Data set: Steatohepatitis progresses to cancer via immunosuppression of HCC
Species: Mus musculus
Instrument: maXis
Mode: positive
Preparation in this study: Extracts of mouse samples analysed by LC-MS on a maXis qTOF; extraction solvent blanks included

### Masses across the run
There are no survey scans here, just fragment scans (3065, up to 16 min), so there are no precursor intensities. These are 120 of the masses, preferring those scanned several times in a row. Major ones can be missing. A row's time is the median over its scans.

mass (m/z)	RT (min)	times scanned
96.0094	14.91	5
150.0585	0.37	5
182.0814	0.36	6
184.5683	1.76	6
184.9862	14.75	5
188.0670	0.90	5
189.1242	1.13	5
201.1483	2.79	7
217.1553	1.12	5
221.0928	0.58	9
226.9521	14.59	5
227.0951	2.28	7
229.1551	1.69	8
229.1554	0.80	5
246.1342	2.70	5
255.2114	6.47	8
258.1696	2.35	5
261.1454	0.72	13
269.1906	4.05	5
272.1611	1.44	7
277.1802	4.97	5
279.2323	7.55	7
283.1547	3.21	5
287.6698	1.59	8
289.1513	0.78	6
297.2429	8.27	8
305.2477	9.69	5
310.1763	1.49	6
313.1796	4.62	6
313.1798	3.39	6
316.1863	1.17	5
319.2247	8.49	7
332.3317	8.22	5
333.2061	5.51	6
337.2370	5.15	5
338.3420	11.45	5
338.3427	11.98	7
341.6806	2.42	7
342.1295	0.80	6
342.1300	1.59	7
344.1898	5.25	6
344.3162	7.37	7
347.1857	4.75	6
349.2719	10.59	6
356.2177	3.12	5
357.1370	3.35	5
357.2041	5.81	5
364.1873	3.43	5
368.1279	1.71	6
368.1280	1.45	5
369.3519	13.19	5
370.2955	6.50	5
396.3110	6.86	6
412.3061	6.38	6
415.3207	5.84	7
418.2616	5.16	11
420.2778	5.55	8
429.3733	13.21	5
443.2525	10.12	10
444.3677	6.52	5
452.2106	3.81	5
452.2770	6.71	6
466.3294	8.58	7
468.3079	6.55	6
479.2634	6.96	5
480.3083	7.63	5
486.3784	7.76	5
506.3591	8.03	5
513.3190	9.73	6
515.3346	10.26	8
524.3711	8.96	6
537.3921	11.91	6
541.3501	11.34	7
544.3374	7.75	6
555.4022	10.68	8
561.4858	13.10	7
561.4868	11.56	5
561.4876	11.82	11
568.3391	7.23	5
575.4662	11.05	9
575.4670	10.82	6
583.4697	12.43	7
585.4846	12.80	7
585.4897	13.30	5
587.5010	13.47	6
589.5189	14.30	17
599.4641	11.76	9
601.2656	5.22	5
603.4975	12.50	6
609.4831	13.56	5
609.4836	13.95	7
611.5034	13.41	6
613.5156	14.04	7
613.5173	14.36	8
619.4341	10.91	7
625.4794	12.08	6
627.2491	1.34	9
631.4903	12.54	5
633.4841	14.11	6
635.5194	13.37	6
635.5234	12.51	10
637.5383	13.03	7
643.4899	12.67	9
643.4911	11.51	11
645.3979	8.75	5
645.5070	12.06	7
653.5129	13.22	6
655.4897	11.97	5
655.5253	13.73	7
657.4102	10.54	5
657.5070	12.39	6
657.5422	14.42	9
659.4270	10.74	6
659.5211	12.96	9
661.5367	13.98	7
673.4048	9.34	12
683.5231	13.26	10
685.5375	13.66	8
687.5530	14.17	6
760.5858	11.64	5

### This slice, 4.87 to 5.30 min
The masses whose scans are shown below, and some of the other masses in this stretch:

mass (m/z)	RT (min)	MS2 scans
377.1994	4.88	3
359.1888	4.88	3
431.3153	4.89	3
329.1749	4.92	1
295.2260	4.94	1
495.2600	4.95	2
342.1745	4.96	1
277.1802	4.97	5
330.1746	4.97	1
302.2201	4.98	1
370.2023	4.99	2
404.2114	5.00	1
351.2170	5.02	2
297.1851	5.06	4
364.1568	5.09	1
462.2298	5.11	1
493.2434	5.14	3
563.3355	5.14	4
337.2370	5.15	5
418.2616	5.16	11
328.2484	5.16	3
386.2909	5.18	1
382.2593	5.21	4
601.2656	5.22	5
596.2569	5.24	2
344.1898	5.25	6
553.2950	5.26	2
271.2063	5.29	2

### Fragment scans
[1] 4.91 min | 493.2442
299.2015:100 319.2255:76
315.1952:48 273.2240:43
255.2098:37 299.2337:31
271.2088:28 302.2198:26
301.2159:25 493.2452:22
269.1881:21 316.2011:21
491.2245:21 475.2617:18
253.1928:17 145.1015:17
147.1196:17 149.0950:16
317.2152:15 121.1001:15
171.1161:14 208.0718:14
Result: Tentative composition C26H37O9+.

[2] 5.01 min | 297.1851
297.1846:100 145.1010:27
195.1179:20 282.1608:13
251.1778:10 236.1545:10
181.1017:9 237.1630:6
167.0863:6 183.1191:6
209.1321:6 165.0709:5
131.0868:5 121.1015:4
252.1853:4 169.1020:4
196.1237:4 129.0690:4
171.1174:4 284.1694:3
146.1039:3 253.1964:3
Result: Ion formula C20H25O2+; adduct and structure open.
Fragment ions:
- 297.1846 = C20H25O2+ (precursor)
- 282.1608 = C19H22O2+•
- 253.1964 = C19H25+ (CO2 lost)
- 237.1630 = C18H21+ (C2H4O2 lost)
- 209.1321 = C16H17+ (C4H8O2 lost)
- 195.1179 = C15H15+ (C5H10O2 lost)
- 181.1017 = C14H13+ (C6H12O2 lost)
- 171.1174 = C13H15+ (C7H10O2 lost)
- 169.1020 = C13H13+ (C7H12O2 lost)
- 167.0863 = C13H11+ (C7H14O2 lost)
- 165.0709 = C13H9+ (C7H16O2 lost)
- 145.1010 = C11H13+ (C9H12O2 lost)
- 129.0690 = C10H9+ (C10H16O2 lost)
- 121.1015 = C9H13+ (C11H12O2 lost)

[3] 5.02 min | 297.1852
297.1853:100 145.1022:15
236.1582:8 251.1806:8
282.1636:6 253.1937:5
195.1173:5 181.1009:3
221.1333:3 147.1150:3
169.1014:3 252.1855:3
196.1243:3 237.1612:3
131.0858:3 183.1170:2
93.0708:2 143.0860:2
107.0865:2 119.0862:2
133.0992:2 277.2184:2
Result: Ion formula C20H25O2+; adduct and structure open.

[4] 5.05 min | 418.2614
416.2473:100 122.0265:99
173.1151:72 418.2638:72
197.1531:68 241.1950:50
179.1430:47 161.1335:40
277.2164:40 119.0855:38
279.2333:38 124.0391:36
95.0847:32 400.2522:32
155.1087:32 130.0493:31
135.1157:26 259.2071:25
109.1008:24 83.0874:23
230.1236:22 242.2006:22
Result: Tentative composition C21H40NO5S+.
Fragment ions:
- 418.2638 = C21H40NO5S+ (precursor)
- 400.2522 = C21H38NO4S+ (H2O lost)
- 279.2333 = C18H31O2+ (C3H9NO3S lost)
- 277.2164 = C18H29O2+
- 259.2071 = C18H27O+
- 241.1950 = C18H25+
- 197.1531 = C12H21O2+
- 179.1430 = C12H19O+
- 161.1335 = C12H17+
- 130.0493 = C5H8NO3+
- 124.0391 = C6H6NO2+
- 122.0265 = C3H8NO2S+
- 119.0855 = C9H11+
- 109.1008 = C8H13+
- 95.0847 = C7H11+

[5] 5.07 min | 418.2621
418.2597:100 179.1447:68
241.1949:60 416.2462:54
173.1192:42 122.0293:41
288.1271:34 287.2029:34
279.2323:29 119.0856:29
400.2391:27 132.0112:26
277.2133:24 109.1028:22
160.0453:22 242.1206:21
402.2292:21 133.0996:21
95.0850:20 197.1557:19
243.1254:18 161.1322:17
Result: Tentative composition C21H40NO5S+. This scan alone may not settle the call.
Fragment ions:
- 418.2597 = C21H40NO5S+ (precursor)
- 402.2292 = C20H36NO5S+ (CH4 lost)
- 288.1271 = C13H22NO4S+ (C8H18O lost)
- 287.2029 = C16H31O2S+ (C5H9NO3 lost)
- 279.2323 = C18H31O2+ (C3H9NO3S lost)
- 242.1206 = C12H20NO2S+ (C9H20O3 lost)
- 241.1949 = C18H25+
- 173.1192 = C12H15N+•
- 161.1322 = C12H17+
- 132.0112 = C4H6NO2S+
- 119.0856 = C9H11+
- 95.0850 = C7H11+

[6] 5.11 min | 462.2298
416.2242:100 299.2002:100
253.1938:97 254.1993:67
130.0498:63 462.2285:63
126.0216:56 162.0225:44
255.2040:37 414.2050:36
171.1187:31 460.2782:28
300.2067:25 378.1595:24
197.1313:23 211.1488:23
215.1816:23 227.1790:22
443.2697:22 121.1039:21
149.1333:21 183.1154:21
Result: Tentative composition C25H36NO5S+.
Fragment ions:
- 462.2285 = C25H36NO5S+ (precursor)
- 416.2242 = C24H34NO3S+ (CH2O2 lost)
- 300.2067 = C20H28O2+•
- 299.2002 = C20H27O2+ (C5H9NO3S lost)
- 253.1938 = C19H25+
- 227.1790 = C17H23+
- 215.1816 = C13H27S+
- 211.1488 = C16H19+
- 162.0225 = C5H8NO3S+
- 149.1333 = C11H17+
- 130.0498 = C5H8NO3+
- 126.0216 = C2H8NO3S+

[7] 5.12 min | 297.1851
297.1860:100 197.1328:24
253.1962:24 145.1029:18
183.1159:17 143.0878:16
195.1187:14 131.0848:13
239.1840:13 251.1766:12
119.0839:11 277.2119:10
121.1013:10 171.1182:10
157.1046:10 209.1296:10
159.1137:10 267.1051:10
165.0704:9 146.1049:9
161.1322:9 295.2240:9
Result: Tentative composition C20H25O2+.

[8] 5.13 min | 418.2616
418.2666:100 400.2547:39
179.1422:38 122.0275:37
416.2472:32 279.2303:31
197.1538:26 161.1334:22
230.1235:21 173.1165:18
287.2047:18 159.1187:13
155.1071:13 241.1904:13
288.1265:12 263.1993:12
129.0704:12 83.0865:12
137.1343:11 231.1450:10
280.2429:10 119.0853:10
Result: Fragments with one fitting formula: 161.1334 C12H17+, 155.1071 C9H15O2+, 129.0704 C10H9+, 119.0853 C9H11+, 83.0865 C6H11+.

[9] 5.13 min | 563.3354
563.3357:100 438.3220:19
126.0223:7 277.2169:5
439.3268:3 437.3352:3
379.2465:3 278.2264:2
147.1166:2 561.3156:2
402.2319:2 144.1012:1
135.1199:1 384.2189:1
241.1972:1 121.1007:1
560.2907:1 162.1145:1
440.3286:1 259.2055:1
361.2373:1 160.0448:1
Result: Tentative composition C27H51N2O8S+.
Ranked candidates for C27H50N2O8S [M+H]+:
- C[N+](C)(C)CC(CC(=O)[O-])OC(=O)CCCCCCCC=CCCCCCCCC(=O)NCCS(=O)(=O)O (in silico) (18%)
- not listed (82%)
Fragment ions:
- 563.3357 = C27H51N2O8S+ (precursor)
- 438.3220 = C25H44NO5+ (C2H7NO3S lost)
- 402.2319 = C20H36NO5S+ (C7H15NO3 lost)
- 384.2189 = C20H34NO4S+ (C7H17NO4 lost)
- 379.2465 = C22H35O5+
- 277.2169 = C18H29O2+
- 259.2055 = C18H27O+
- 241.1972 = C15H29S+
- 147.1166 = C11H15+
- 144.1012 = C7H14NO2+
- 126.0223 = C2H8NO3S+
- 121.1007 = C9H13+

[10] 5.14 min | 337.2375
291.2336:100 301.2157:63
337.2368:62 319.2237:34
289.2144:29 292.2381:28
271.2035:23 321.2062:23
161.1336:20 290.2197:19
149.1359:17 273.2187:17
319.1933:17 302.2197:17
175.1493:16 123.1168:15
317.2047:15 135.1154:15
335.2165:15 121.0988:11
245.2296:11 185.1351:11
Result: Ion formula C20H33O4+; adduct and structure open.

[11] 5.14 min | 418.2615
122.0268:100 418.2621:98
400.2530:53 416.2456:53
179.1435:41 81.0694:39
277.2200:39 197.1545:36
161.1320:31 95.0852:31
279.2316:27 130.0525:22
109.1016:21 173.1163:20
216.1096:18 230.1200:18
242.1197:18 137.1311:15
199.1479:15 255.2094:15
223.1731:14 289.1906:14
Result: Tentative composition C21H40NO5S+.
Fragment ions:
- 418.2621 = C21H40NO5S+ (precursor)
- 400.2530 = C21H38NO4S+ (H2O lost)
- 279.2316 = C18H31O2+ (C3H9NO3S lost)
- 277.2200 = C15H33O2S+ (C6H7NO3 lost)
- 255.2094 = C19H27+
- 242.1197 = C12H20NO2S+ (C9H20O3 lost)
- 230.1200 = C11H20NO2S+ (C10H20O3 lost)
- 199.1479 = C15H19+
- 197.1545 = C12H21O2+
- 179.1435 = C12H19O+
- 173.1163 = C9H17O3+
- 161.1320 = C12H17+
- 122.0268 = C3H8NO2S+
- 109.1016 = C8H13+
- 95.0852 = C7H11+
- 81.0694 = C6H9+

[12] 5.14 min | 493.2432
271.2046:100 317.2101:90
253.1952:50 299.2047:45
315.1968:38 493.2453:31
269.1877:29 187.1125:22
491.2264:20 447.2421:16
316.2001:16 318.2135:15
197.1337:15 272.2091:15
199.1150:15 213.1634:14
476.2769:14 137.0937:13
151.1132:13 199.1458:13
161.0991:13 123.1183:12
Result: C26H37O9+; most likely C26H36O9 as [M+H]+. No structure assigned.
Fragment ions:
- 493.2453 = C26H37O9+ (precursor)
- 317.2101 = C20H29O3+ (C6H8O6 lost)
- 315.1968 = C20H27O3+ (C6H10O6 lost)
- 271.2046 = C19H27O+
- 253.1952 = C19H25+
- 213.1634 = C16H21+
- 197.1337 = C15H17+
- 187.1125 = C13H15O+

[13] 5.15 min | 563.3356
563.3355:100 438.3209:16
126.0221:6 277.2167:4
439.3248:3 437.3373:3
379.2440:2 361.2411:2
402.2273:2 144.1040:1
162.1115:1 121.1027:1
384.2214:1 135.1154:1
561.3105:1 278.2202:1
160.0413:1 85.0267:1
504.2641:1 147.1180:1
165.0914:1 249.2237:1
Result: Tentative composition C27H51N2O8S+.
Ranked candidates for C27H50N2O8S [M+H]+:
- C[N+](C)(C)CC(CC(=O)[O-])OC(=O)CCCCCCCC=CCCCCCCCC(=O)NCCS(=O)(=O)O (in silico) (18%)
- not listed (82%)
Fragment ions:
- 563.3355 = C27H51N2O8S+ (precursor)
- 504.2641 = C24H42NO8S+ (C3H9N lost)
- 438.3209 = C25H44NO5+ (C2H7NO3S lost)
- 437.3373 = C25H45N2O4+ (C2H6O4S lost)
- 384.2214 = C20H34NO4S+ (C7H17NO4 lost)
- 379.2440 = C17H35N2O7+ (C10H16OS lost)
- 361.2411 = C19H37O4S+
- 277.2167 = C18H29O2+
- 165.0914 = C10H13O2+
- 162.1115 = C7H16NO3+
- 126.0221 = C2H8NO3S+

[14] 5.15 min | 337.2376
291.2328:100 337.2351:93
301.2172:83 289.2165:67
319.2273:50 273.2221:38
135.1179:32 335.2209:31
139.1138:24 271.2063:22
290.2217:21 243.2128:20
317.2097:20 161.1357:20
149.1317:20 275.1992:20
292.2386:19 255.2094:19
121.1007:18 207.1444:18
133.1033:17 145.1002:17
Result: Ion formula C20H33O4+; adduct and structure open.
Fragment ions:
- 337.2351 = C20H33O4+ (precursor)
- 319.2273 = C20H31O3+ (H2O lost)
- 301.2172 = C20H29O2+ (2 H2O lost)
- 291.2328 = C19H31O2+ (CH2O2 lost)
- 289.2165 = C19H29O2+ (CH4O2 lost)
- 275.1992 = C18H27O2+ (C2H6O2 lost)
- 273.2221 = C19H29O+ (CH2O2 + H2O lost)
- 271.2063 = C19H27O+
- 255.2094 = C19H27+
- 149.1317 = C11H17+ (C9H16O4 lost)
- 121.1007 = C9H13+

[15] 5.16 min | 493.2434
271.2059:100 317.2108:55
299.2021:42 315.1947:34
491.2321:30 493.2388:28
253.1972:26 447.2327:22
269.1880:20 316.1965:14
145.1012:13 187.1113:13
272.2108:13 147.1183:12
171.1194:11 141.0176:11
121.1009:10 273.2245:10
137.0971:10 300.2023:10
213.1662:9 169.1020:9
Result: Ion formula C26H37O9+; adduct and structure open.
Fragment ions:
- 317.2108 = C20H29O3+ (C6H8O6 lost)
- 315.1947 = C20H27O3+ (C6H10O6 lost)
- 299.2021 = C20H27O2+ (C6H10O7 lost)
- 271.2059 = C19H27O+
- 187.1113 = C13H15O+
- 169.1020 = C13H13+
- 145.1012 = C11H13+
- 141.0176 = C6H5O4+
- 137.0971 = C9H13O+
- 121.1009 = C9H13+

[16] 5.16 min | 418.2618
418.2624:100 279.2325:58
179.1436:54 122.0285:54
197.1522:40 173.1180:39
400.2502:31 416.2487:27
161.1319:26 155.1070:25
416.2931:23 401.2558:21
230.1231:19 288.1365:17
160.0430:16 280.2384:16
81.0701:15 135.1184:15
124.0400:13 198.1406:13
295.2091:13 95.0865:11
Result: Tentative composition C21H40NO5S+.

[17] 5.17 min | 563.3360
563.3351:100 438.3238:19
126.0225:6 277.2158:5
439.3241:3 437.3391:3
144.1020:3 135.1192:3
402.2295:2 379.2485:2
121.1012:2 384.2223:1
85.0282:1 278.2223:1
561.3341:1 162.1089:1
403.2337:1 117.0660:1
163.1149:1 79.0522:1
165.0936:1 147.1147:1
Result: Tentative composition C27H51N2O8S+.
Ranked candidates for C27H50N2O8S [M+H]+:
- C[N+](C)(C)CC(CC(=O)[O-])OC(=O)CCCCCCCC=CCCCCCCCC(=O)NCCS(=O)(=O)O (in silico) (18%)
- not listed (82%)
Fragment ions:
- 563.3351 = C27H51N2O8S+ (precursor)
- 402.2295 = C20H36NO5S+ (C7H15NO3 lost)
- 384.2223 = C20H34NO4S+ (C7H17NO4 lost)
- 379.2485 = C22H35O5+
- 277.2158 = C18H29O2+
- 165.0936 = C7H17O2S+
- 163.1149 = C8H19OS+
- 144.1020 = C7H14NO2+
- 126.0225 = C2H8NO3S+
- 121.1012 = C9H13+
- 117.0660 = C4H9N2O2+
- 85.0282 = C4H5O2+

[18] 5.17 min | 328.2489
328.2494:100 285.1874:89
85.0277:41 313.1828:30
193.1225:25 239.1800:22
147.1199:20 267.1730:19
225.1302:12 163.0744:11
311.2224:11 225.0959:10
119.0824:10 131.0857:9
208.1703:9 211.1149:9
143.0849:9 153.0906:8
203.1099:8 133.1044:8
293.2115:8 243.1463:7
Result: Tentative composition C18H34NO4+. This scan alone may not settle the call. Much of the strong signal is not assigned to this ion.

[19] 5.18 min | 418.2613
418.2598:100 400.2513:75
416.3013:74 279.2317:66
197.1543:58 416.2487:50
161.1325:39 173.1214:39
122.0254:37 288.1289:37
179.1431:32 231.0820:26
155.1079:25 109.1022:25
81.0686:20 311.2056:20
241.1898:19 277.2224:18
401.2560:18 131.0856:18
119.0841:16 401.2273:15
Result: Tentative composition C21H40NO5S+.

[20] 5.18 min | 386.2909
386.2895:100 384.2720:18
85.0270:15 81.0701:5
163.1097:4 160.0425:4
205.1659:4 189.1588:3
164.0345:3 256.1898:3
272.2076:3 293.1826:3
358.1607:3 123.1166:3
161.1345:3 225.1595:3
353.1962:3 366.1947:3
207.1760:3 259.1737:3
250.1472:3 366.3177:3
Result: Ion formula C21H40NO5+; adduct and structure open. This scan alone may not settle the call.

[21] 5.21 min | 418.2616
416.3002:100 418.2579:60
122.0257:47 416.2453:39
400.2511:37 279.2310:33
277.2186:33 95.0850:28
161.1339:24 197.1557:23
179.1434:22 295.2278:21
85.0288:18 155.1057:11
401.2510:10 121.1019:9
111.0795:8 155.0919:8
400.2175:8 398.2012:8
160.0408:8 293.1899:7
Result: Losses from the precursor: H2O to 400.2511. Fragments with one fitting formula: 155.0919 C6H11N4O+, 121.1019 C9H13+, 95.0850 C7H11+, 85.0288 C4H5O2+.

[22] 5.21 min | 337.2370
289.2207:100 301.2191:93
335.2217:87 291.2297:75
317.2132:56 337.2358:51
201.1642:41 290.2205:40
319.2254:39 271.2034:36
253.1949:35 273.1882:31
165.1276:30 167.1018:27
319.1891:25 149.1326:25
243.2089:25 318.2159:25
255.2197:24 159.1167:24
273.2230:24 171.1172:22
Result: Ion formula C20H33O4+; adduct and structure open.

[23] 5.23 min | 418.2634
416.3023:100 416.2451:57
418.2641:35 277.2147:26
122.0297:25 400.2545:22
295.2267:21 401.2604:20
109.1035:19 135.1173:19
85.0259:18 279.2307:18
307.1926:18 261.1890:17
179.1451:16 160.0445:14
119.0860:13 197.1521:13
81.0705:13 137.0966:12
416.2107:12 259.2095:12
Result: Tentative composition C21H40NO5S+. This scan alone may not settle the call.

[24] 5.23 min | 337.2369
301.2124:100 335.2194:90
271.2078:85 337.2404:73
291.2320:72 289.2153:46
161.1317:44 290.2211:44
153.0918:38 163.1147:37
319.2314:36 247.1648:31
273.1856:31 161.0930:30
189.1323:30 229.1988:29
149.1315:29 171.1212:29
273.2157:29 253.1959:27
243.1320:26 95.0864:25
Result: Losses from the precursor: CH2O2 to 291.2320. Fragments with one fitting formula: 161.1317 C12H17+, 153.0918 C9H13O2+, 95.0864 C7H11+.

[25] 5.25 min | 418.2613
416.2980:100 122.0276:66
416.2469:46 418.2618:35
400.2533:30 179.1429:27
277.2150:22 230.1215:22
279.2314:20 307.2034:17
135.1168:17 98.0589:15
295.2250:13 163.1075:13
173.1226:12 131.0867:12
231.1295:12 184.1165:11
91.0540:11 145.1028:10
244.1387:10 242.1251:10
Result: Tentative composition C21H40NO5S+.

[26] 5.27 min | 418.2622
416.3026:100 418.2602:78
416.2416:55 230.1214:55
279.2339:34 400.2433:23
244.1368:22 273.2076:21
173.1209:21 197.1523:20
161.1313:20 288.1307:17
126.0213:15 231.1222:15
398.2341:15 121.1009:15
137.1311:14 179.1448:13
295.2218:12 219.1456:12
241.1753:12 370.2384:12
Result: Tentative composition C21H40NO5S+. This scan alone may not settle the call.

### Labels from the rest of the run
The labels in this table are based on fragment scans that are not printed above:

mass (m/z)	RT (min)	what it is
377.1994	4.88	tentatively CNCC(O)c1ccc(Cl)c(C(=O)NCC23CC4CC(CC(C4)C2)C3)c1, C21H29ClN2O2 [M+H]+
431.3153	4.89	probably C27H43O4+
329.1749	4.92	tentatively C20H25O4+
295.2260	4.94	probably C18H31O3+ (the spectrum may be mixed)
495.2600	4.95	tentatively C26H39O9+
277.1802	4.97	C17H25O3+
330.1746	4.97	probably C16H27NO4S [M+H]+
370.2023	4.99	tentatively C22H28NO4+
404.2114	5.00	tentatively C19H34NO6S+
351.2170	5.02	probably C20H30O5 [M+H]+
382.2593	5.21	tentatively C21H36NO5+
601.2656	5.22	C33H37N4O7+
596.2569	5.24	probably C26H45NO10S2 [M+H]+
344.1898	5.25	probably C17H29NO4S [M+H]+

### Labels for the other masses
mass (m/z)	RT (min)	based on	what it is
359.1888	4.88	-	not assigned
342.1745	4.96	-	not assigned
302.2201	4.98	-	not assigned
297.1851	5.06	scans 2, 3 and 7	C20H25O2+
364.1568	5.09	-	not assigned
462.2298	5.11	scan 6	tentatively C25H36NO5S+
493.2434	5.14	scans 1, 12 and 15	probably C26H36O9 [M+H]+
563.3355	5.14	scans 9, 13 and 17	tentatively C27H51N2O8S+
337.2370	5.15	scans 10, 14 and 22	probably C20H33O4+
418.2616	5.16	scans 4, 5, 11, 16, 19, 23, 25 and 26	tentatively C21H40NO5S+
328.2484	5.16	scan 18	tentatively C18H34NO4+ (the spectrum may be mixed)
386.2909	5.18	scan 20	probably C21H40NO5+
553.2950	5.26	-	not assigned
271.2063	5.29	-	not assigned